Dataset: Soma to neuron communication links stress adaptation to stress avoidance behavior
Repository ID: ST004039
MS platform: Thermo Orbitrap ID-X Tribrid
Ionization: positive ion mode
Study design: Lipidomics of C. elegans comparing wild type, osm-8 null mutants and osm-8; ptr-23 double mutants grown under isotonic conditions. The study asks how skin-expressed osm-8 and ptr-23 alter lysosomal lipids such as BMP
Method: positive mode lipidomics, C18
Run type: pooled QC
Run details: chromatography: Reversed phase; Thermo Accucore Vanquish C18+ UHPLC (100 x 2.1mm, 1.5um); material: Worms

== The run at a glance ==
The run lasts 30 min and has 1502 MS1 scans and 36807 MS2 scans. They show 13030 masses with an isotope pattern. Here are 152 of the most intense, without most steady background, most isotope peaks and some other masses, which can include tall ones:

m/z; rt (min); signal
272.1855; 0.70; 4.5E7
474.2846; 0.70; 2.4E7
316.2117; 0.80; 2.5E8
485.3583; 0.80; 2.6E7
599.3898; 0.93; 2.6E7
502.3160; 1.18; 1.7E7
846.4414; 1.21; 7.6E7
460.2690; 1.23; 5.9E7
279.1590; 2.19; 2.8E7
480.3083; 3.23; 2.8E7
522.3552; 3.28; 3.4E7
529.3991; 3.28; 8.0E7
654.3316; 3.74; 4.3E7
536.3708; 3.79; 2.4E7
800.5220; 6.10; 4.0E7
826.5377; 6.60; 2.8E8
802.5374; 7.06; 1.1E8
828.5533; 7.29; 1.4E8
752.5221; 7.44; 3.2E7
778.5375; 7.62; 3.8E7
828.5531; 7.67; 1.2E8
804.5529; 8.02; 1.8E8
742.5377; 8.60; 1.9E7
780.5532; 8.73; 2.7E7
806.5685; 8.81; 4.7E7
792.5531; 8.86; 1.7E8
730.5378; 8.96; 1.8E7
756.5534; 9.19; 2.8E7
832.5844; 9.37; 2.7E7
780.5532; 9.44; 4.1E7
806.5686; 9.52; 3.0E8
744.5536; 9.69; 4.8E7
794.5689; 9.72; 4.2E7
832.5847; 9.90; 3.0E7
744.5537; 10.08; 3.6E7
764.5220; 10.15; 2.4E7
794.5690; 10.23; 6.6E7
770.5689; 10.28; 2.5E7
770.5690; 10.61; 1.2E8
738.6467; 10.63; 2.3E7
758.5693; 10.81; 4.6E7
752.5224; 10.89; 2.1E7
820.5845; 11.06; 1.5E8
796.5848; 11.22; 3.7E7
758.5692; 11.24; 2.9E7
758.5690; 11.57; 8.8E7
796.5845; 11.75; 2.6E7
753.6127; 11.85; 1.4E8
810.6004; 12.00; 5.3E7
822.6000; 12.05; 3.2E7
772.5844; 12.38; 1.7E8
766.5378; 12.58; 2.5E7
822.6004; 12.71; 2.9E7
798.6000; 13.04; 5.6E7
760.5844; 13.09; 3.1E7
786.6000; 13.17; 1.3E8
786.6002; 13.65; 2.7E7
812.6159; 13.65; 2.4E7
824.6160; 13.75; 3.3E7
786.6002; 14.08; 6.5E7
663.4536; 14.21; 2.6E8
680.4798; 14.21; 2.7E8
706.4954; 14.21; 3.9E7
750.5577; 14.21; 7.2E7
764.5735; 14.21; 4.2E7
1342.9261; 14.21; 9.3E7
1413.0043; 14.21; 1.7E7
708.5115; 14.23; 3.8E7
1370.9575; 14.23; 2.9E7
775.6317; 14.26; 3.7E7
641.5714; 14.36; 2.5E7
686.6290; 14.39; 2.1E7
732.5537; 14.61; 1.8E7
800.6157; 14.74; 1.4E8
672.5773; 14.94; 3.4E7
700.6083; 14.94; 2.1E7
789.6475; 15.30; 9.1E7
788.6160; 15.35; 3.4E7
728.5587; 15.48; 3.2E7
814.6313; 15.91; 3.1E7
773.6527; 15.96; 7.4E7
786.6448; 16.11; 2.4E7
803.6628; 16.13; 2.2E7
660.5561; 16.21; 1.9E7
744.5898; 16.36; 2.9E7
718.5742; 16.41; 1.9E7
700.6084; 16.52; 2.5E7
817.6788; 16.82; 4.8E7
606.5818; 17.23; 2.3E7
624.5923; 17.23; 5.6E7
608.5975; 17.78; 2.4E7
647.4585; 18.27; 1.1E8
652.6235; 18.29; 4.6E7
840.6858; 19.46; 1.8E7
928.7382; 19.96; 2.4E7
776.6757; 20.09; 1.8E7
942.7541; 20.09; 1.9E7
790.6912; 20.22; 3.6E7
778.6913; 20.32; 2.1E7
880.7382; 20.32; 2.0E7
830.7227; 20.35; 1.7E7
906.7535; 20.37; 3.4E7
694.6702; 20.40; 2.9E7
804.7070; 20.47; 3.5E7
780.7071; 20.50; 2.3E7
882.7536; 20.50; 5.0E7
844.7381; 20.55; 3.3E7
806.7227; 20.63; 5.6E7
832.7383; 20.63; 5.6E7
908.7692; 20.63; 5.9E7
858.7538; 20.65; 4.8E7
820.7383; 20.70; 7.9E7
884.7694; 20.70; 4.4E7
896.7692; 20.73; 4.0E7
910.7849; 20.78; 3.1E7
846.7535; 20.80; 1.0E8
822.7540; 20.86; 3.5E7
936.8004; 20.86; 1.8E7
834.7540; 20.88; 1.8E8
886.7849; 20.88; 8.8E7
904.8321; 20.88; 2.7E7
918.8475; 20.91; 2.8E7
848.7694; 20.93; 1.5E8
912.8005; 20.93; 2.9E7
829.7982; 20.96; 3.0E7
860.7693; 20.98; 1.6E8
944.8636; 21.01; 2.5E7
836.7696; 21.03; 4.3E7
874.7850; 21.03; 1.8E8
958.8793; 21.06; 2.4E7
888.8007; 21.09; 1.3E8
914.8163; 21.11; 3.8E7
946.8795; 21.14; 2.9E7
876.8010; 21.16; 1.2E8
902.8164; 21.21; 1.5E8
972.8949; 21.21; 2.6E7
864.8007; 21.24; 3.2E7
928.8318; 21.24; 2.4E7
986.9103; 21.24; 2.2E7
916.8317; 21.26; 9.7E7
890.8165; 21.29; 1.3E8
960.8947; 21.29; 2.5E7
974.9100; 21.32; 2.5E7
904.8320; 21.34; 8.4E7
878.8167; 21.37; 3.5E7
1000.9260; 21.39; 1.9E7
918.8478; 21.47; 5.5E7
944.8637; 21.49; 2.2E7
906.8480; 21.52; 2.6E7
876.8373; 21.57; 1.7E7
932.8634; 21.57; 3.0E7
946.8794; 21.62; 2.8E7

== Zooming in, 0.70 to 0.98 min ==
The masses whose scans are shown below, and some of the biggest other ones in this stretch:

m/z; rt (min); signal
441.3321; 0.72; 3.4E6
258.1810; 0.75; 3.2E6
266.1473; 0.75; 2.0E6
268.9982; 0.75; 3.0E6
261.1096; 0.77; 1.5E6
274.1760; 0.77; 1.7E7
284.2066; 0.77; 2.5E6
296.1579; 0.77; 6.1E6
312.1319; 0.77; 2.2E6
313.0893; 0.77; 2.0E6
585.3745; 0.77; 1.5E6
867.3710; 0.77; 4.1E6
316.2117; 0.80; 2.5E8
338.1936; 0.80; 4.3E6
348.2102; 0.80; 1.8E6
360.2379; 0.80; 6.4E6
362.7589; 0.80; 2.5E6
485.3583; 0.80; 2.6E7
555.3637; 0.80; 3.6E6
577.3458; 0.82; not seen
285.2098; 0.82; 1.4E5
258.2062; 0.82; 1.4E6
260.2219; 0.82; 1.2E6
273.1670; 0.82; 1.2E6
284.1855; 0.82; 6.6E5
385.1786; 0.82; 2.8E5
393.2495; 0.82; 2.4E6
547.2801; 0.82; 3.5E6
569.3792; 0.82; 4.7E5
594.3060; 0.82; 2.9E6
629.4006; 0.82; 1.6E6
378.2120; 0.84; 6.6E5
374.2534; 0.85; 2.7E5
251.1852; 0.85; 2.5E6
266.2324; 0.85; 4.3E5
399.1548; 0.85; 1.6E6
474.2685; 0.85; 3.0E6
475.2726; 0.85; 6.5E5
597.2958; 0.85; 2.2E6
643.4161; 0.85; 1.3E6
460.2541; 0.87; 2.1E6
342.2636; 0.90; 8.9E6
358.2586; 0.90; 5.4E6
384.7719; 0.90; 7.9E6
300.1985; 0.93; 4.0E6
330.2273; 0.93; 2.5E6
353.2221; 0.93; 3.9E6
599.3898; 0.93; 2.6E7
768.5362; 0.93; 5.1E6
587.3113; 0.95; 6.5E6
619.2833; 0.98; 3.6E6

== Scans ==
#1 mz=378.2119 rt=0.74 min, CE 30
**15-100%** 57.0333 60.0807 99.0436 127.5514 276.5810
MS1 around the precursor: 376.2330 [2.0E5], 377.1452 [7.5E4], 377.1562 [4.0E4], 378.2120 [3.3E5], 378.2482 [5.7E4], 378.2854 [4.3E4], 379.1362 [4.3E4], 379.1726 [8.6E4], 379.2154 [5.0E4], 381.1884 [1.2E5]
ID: Best ion formula, uncertain: C17H32NO8+.
Annotated peaks:
- 57.0333 = C3H5O+
- 60.0807 = C3H10N+
- 99.0436 = C5H7O2+

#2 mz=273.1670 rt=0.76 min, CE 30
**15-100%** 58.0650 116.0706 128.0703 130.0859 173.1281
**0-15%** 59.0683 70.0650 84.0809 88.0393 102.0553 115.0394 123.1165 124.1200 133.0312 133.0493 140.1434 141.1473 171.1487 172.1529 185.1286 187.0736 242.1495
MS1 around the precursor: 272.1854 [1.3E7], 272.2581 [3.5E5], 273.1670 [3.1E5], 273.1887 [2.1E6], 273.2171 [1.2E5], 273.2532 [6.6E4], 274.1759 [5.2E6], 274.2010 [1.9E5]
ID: Best ion formula, uncertain: C12H26NaO5+. This ion alone may not settle the call. Much of the strong signal is not assigned to this ion. The spectrum may be mixed.

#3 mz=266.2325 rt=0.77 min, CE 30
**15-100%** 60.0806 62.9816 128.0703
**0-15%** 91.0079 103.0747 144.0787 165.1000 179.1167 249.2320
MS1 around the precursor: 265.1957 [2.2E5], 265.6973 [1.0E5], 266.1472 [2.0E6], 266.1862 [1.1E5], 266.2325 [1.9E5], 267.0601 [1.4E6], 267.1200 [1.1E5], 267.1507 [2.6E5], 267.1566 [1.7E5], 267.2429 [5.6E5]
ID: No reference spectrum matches. No confident formula. Low-mass fragments fit 60.0806 C3H10N+. The spectrum may be mixed.

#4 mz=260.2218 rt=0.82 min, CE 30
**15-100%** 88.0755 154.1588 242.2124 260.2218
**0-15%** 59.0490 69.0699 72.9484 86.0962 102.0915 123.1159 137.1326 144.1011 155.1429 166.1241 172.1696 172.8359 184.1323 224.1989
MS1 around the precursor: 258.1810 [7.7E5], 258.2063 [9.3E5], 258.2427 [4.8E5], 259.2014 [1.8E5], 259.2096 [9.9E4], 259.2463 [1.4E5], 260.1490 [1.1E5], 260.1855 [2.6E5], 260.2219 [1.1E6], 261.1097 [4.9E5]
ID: Ion C14H30NO3+, likely [M+H]+ of C14H29NO3; structure open.
Annotated peaks:
- 59.0490 = C3H7O+
- 69.0699 = C5H9+
- 86.0962 = C5H12N+
- 88.0755 = C4H10NO+
- 102.0915 = C5H12NO+
- 123.1159 = C9H15+
- 137.1326 = C10H17+
- 144.1011 = C7H14NO2+
- 154.1588 = C10H20N+
- 155.1429 = C10H19O+
- 172.1696 = C10H22NO+ loss of C4H8O2
- 260.2218 = precursor

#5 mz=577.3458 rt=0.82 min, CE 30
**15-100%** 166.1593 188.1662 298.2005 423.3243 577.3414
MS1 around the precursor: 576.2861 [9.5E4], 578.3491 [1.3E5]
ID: Ion C29H50N2NaO8+, likely [M+Na]+ of C29H50N2O8; structure open. This ion alone may not settle the call.
Annotated peaks:
- 166.1593 = C11H20N+
- 298.2005 = C16H28NO4+
- 577.3414 = precursor

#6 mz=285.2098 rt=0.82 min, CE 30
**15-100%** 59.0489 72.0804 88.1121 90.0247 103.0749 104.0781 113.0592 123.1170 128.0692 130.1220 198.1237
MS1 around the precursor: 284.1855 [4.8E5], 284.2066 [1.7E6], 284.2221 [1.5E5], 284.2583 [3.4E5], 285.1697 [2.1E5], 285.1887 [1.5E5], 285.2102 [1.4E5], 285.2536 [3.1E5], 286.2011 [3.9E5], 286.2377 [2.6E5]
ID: Best ion formula, uncertain: C12H30NO6+. What was isolated is the M+1 isotope of that ion. The spectrum may be mixed.

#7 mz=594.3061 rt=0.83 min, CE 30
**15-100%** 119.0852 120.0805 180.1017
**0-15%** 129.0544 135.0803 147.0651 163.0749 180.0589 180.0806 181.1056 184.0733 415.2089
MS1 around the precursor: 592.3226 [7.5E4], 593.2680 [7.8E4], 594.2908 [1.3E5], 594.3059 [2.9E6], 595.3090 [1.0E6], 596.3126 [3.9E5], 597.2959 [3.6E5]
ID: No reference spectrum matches. No confident formula. Low-mass fragments fit 135.0803 C9H11O+, 120.0805 C8H10N+, 119.0852 C9H11+. Possible markers: 120.0805 (phenylalanine immonium).

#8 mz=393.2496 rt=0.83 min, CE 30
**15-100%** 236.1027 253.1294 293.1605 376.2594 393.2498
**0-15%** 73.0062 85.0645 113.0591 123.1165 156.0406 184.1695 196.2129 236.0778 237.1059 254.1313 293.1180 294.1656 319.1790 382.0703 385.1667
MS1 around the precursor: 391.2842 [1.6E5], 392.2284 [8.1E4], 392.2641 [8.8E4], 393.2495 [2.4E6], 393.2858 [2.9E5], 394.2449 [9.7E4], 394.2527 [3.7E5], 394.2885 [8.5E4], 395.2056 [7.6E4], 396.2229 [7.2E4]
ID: Ion C20H33N4O4+, likely [M+H]+ of C20H32N4O4; structure open.
Annotated peaks:
- 184.1695 = C11H22NO+
- 236.1027 = C11H14N3O3+
- 253.1294 = C11H17N4O3+
- 293.1605 = C14H21N4O3+
- 393.2498 = precursor

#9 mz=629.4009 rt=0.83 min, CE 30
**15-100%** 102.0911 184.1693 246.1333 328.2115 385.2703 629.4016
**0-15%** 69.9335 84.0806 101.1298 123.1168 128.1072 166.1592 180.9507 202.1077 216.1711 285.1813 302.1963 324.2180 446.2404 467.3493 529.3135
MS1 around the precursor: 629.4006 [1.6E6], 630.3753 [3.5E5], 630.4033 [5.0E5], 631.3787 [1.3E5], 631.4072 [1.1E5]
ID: Best ion formula, uncertain: C32H57N2O10+.
Structure candidates for C32H56N2O10 [M+H]+, most likely first:
- CC1(C)CC(OC(=O)CCC(=O)OCCOC(=O)CCC(=O)OC2CC(C)(C)N(CCO)C(C)(C)C2)CC(C)(C)N1CCO (in silico): 0.14
- none of these: 0.86
Annotated peaks:
- 84.0806 = C5H10N+
- 102.0911 = C5H12NO+
- 123.1168 = C9H15+
- 128.1072 = C7H14NO+
- 166.1592 = C11H20N+
- 184.1693 = C11H22NO+
- 202.1077 = C9H16NO4+
- 246.1333 = C11H20NO5+
- 285.1813 = C14H25N2O4+
- 302.1963 = C15H28NO5+
- 328.2115 = C17H30NO5+
- 529.3135 = C31H45O7+
- 629.4016 = precursor

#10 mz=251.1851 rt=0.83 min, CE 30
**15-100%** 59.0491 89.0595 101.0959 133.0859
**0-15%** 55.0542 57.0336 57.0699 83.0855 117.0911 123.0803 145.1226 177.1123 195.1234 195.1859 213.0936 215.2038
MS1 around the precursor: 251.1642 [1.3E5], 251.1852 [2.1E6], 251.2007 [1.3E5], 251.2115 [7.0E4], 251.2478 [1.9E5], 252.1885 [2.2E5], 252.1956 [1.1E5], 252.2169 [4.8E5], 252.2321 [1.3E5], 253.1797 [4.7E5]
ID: C12H26O5, seen as [M+H]+. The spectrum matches Tetraethyleneglycol monobutyl ether, CCCCOCCOCCOCCOCCO (MSI level 2).
Annotated peaks:
- 55.0542 = C4H7+
- 57.0699 = C4H9+ (piece *CCCC)
- 59.0491 = C3H7O+
- 83.0855 = C6H11+
- 89.0595 = C4H9O2+ (piece *CCOCCO)
- 101.0959 = C6H13O+ (piece *CCOCCCC)
- 117.0911 = C6H13O2+ (piece *OCCOCCCC)
- 133.0859 = C6H13O3+ (piece *CCOCCOCCO)
- 145.1226 = C8H17O2+ (piece *CCOCCOCCCC)
- 177.1123 = C8H17O4+ (piece *CCOCCOCCOCCO)

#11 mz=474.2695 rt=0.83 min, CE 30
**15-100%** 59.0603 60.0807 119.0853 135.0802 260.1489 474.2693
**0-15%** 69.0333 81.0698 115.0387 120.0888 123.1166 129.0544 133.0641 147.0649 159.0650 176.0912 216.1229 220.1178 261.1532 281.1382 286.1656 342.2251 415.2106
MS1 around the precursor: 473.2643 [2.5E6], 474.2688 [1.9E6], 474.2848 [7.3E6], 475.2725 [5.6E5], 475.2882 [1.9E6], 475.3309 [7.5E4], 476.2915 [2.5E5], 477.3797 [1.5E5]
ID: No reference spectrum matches. No confident formula. Low-mass fragments fit 135.0802 C9H11O+, 123.1166 C9H15+, 119.0853 C9H11+, 60.0807 C3H10N+, 59.0603 C2H7N2+. The spectrum may be mixed.

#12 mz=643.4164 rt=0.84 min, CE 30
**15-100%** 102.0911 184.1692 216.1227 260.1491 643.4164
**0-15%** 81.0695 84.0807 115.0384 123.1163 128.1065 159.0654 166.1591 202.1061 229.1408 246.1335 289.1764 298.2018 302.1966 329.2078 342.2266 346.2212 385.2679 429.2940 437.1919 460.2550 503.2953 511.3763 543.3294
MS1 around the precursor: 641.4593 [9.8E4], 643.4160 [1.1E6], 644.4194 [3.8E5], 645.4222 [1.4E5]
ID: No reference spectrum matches. No confident formula. Low-mass fragments fit 166.1591 C11H20N+, 128.1065 C7H14NO+, 123.1163 C9H15+, 115.0384 C5H7O3+, 102.0911 C5H12NO+, 84.0807 C5H10N+, 81.0695 C6H9+.

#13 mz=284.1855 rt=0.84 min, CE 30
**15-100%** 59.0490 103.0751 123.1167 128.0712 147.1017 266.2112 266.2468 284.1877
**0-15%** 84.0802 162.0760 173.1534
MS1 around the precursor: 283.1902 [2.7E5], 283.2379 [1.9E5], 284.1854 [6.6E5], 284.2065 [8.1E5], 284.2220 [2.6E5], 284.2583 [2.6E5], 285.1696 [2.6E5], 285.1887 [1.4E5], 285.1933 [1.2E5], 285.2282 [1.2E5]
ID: Best ion formula, uncertain: C15H26NO4+. The spectrum may be mixed.
Annotated peaks:
- 59.0490 = C3H7O+
- 84.0802 = C5H10N+
- 103.0751 = C5H11O2+
- 123.1167 = C9H15+
- 128.0712 = C6H10NO2+
- 147.1017 = C7H15O3+
- 162.0760 = C6H12NO4+
- 173.1534 = C10H21O2+
- 284.1877 = precursor

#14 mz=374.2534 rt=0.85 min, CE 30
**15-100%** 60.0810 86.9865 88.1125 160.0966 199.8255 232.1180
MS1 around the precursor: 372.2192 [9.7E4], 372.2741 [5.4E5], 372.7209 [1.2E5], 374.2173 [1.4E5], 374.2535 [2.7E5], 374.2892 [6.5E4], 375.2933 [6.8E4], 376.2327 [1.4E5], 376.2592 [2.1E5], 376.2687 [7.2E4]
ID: Best ion formula, uncertain: C19H36NO6+. A better scan would help confirm this.
Structure candidates for C19H35NO6 [M+H]+, most likely first:
- Dodecanedioylcarnitine, C[N+](C)(C)C(CCC(=O)[O-])OC(=O)CCCCCCCCCCC(=O)O: 0.11
- none of these: 0.89
Annotated peaks:
- 60.0810 = C3H10N+
- 88.1125 = C5H14N+
- 160.0966 = C7H14NO3+
- 232.1180 = C10H18NO5+

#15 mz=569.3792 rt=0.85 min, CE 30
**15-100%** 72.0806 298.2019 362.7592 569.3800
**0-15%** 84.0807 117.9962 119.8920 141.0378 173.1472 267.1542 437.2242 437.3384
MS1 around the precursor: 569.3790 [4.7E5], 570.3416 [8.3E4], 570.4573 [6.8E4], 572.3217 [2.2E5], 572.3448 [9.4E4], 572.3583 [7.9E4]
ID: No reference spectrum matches. No confident formula. Low-mass fragments fit 84.0807 C5H10N+, 72.0806 C4H10N+. Possible markers: 84.0807 (lysine or pipecolate immonium).

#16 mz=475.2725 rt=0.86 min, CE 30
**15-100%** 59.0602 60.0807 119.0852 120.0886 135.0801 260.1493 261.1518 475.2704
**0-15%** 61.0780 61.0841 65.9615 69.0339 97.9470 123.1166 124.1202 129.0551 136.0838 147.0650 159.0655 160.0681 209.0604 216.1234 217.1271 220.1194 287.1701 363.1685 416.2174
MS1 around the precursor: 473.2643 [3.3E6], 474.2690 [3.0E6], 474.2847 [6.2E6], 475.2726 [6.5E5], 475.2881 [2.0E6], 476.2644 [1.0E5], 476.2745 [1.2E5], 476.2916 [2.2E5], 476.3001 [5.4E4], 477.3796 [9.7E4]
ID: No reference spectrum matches. No confident formula. Low-mass fragments fit 135.0801 C9H11O+, 123.1166 C9H15+, 119.0852 C9H11+, 60.0807 C3H10N+, 59.0602 C2H7N2+. The spectrum may be mixed.

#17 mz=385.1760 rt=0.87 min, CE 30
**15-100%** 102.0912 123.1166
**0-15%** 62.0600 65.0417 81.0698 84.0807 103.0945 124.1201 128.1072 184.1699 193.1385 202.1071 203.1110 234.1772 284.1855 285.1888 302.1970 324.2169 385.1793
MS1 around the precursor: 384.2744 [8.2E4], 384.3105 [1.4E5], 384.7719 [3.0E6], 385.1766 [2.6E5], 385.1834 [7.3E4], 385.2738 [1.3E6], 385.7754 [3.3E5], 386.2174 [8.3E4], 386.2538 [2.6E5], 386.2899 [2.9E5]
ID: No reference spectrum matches. No confident formula. Low-mass fragments fit 123.1166 C9H15+, 102.0912 C5H12NO+, 62.0600 C2H8NO+. The spectrum may be mixed.

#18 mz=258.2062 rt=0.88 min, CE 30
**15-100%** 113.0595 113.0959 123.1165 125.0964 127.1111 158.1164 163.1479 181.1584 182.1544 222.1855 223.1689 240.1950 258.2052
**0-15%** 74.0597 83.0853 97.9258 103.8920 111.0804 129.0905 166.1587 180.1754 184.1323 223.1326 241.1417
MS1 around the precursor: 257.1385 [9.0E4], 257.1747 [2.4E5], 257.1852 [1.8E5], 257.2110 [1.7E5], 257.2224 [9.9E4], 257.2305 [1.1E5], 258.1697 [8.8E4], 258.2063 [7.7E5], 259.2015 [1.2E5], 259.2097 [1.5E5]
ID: Best ion formula, uncertain: C14H28NO3+.
Annotated peaks:
- 74.0597 = C3H8NO+
- 83.0853 = C6H11+
- 111.0804 = C7H11O+
- 113.0595 = C6H9O2+
- 113.0959 = C7H13O+
- 123.1165 = C9H15+
- 125.0964 = C8H13O+
- 127.1111 = C8H15O+
- 129.0905 = C7H13O2+
- 158.1164 = C8H16NO2+
- 163.1479 = C12H19+
- 166.1587 = C11H20N+ loss of C3H8O3
- 181.1584 = C12H21O+ loss of C2H7NO2
- 182.1544 = C11H20NO+ loss of C3H8O2
- 184.1323 = C10H18NO2+ loss of C4H10O
- 222.1855 = C14H24NO+ loss of 2 H2O
- 223.1689 = C14H23O2+ loss of H2O + NH3
- 240.1950 = C14H26NO2+ loss of H2O
- 258.2052 = precursor

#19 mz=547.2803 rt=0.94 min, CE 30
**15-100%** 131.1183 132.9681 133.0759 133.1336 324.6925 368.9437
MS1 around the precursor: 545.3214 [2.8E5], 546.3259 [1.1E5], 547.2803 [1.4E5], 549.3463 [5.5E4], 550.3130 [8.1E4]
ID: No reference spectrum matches. No confident formula. Low-mass fragments fit 133.1336 C6H17N2O+, 133.0759 C8H9N2+.

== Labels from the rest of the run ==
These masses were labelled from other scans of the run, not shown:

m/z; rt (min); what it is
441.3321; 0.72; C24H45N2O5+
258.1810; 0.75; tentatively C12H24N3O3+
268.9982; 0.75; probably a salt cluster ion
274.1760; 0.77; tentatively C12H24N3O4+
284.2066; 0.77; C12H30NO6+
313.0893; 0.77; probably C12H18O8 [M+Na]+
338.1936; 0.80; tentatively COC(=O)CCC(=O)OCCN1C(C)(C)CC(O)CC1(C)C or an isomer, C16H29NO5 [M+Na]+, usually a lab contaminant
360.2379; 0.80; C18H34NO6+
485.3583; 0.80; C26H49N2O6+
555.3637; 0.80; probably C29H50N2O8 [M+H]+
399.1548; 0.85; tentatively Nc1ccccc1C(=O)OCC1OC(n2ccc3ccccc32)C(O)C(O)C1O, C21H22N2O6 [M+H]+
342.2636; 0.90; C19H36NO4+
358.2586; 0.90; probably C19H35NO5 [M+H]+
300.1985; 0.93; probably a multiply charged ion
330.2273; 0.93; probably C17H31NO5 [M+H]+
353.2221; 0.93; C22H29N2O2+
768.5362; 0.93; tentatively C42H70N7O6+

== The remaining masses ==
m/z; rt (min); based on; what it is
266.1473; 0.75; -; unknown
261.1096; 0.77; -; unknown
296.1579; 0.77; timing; probably [M+Na]+ of the molecule that gives 274.1760 (tentatively C12H23N3O4)
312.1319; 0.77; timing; probably [M+K]+ of the molecule that gives 274.1760 (tentatively C12H23N3O4)
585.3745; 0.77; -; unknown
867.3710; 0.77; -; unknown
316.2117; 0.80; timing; probably [M+H]+ of the molecule that gives 338.1936 (tentatively COC(=O)CCC(=O)OCCN1C(C)(C)CC(O)CC1(C)C or an isomer), usually a lab contaminant
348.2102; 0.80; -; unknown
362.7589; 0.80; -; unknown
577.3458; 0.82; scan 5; probably C29H50N2O8 [M+Na]+ (not in the survey scan, so doubtful)
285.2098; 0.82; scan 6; perhaps an isotope peak of C12H30NO6+
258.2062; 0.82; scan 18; tentatively C14H28NO3+
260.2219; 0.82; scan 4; probably C14H29NO3 [M+H]+
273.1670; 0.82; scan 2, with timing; probably [M+Na]+ of the molecule that gives 251.1852 (putatively Tetraethyleneglycol monobutyl ether), usually a lab contaminant
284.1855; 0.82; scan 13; tentatively C15H26NO4+ (the spectrum may be mixed)
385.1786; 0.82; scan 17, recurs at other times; unknown (perhaps background, or a peak's tail)
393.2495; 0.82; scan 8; probably C20H32N4O4 [M+H]+
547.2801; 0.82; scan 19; unknown
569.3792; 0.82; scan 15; unknown
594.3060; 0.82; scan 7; unknown
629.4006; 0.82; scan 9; tentatively C32H57N2O10+
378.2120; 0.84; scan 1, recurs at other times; tentatively C17H32NO8+ (perhaps background, or a peak's tail)
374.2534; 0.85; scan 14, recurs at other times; tentatively C19H36NO6+ (perhaps background, or a peak's tail)
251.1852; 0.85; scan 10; putatively Tetraethyleneglycol monobutyl ether, C12H26O5 [M+H]+, usually a lab contaminant
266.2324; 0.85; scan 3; unknown
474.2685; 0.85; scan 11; unknown
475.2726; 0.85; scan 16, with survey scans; probably an isotope peak of 474.2685
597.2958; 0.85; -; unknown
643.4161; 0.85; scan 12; unknown
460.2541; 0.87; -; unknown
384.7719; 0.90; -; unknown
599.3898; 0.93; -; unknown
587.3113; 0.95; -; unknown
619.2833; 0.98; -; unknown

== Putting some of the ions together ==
- At 0.77 min, 3 masses probably come from one molecule, C12H23N3O4: 274.1760 [M+H]+, 296.1579 [M+Na]+ and 312.1319 [M+K]+.
- At 0.80 min, 2 masses probably come from one molecule, tentatively COC(=O)CCC(=O)OCCN1C(C)(C)CC(O)CC1(C)C or an isomer (C16H29NO5), usually a lab contaminant: 338.1936 [M+Na]+ and 316.2117 [M+H]+.
- At 0.85 min, 2 masses probably come from one molecule, putatively Tetraethyleneglycol monobutyl ether (C12H26O5), usually a lab contaminant: 251.1852 [M+H]+ and 273.1670 [M+Na]+.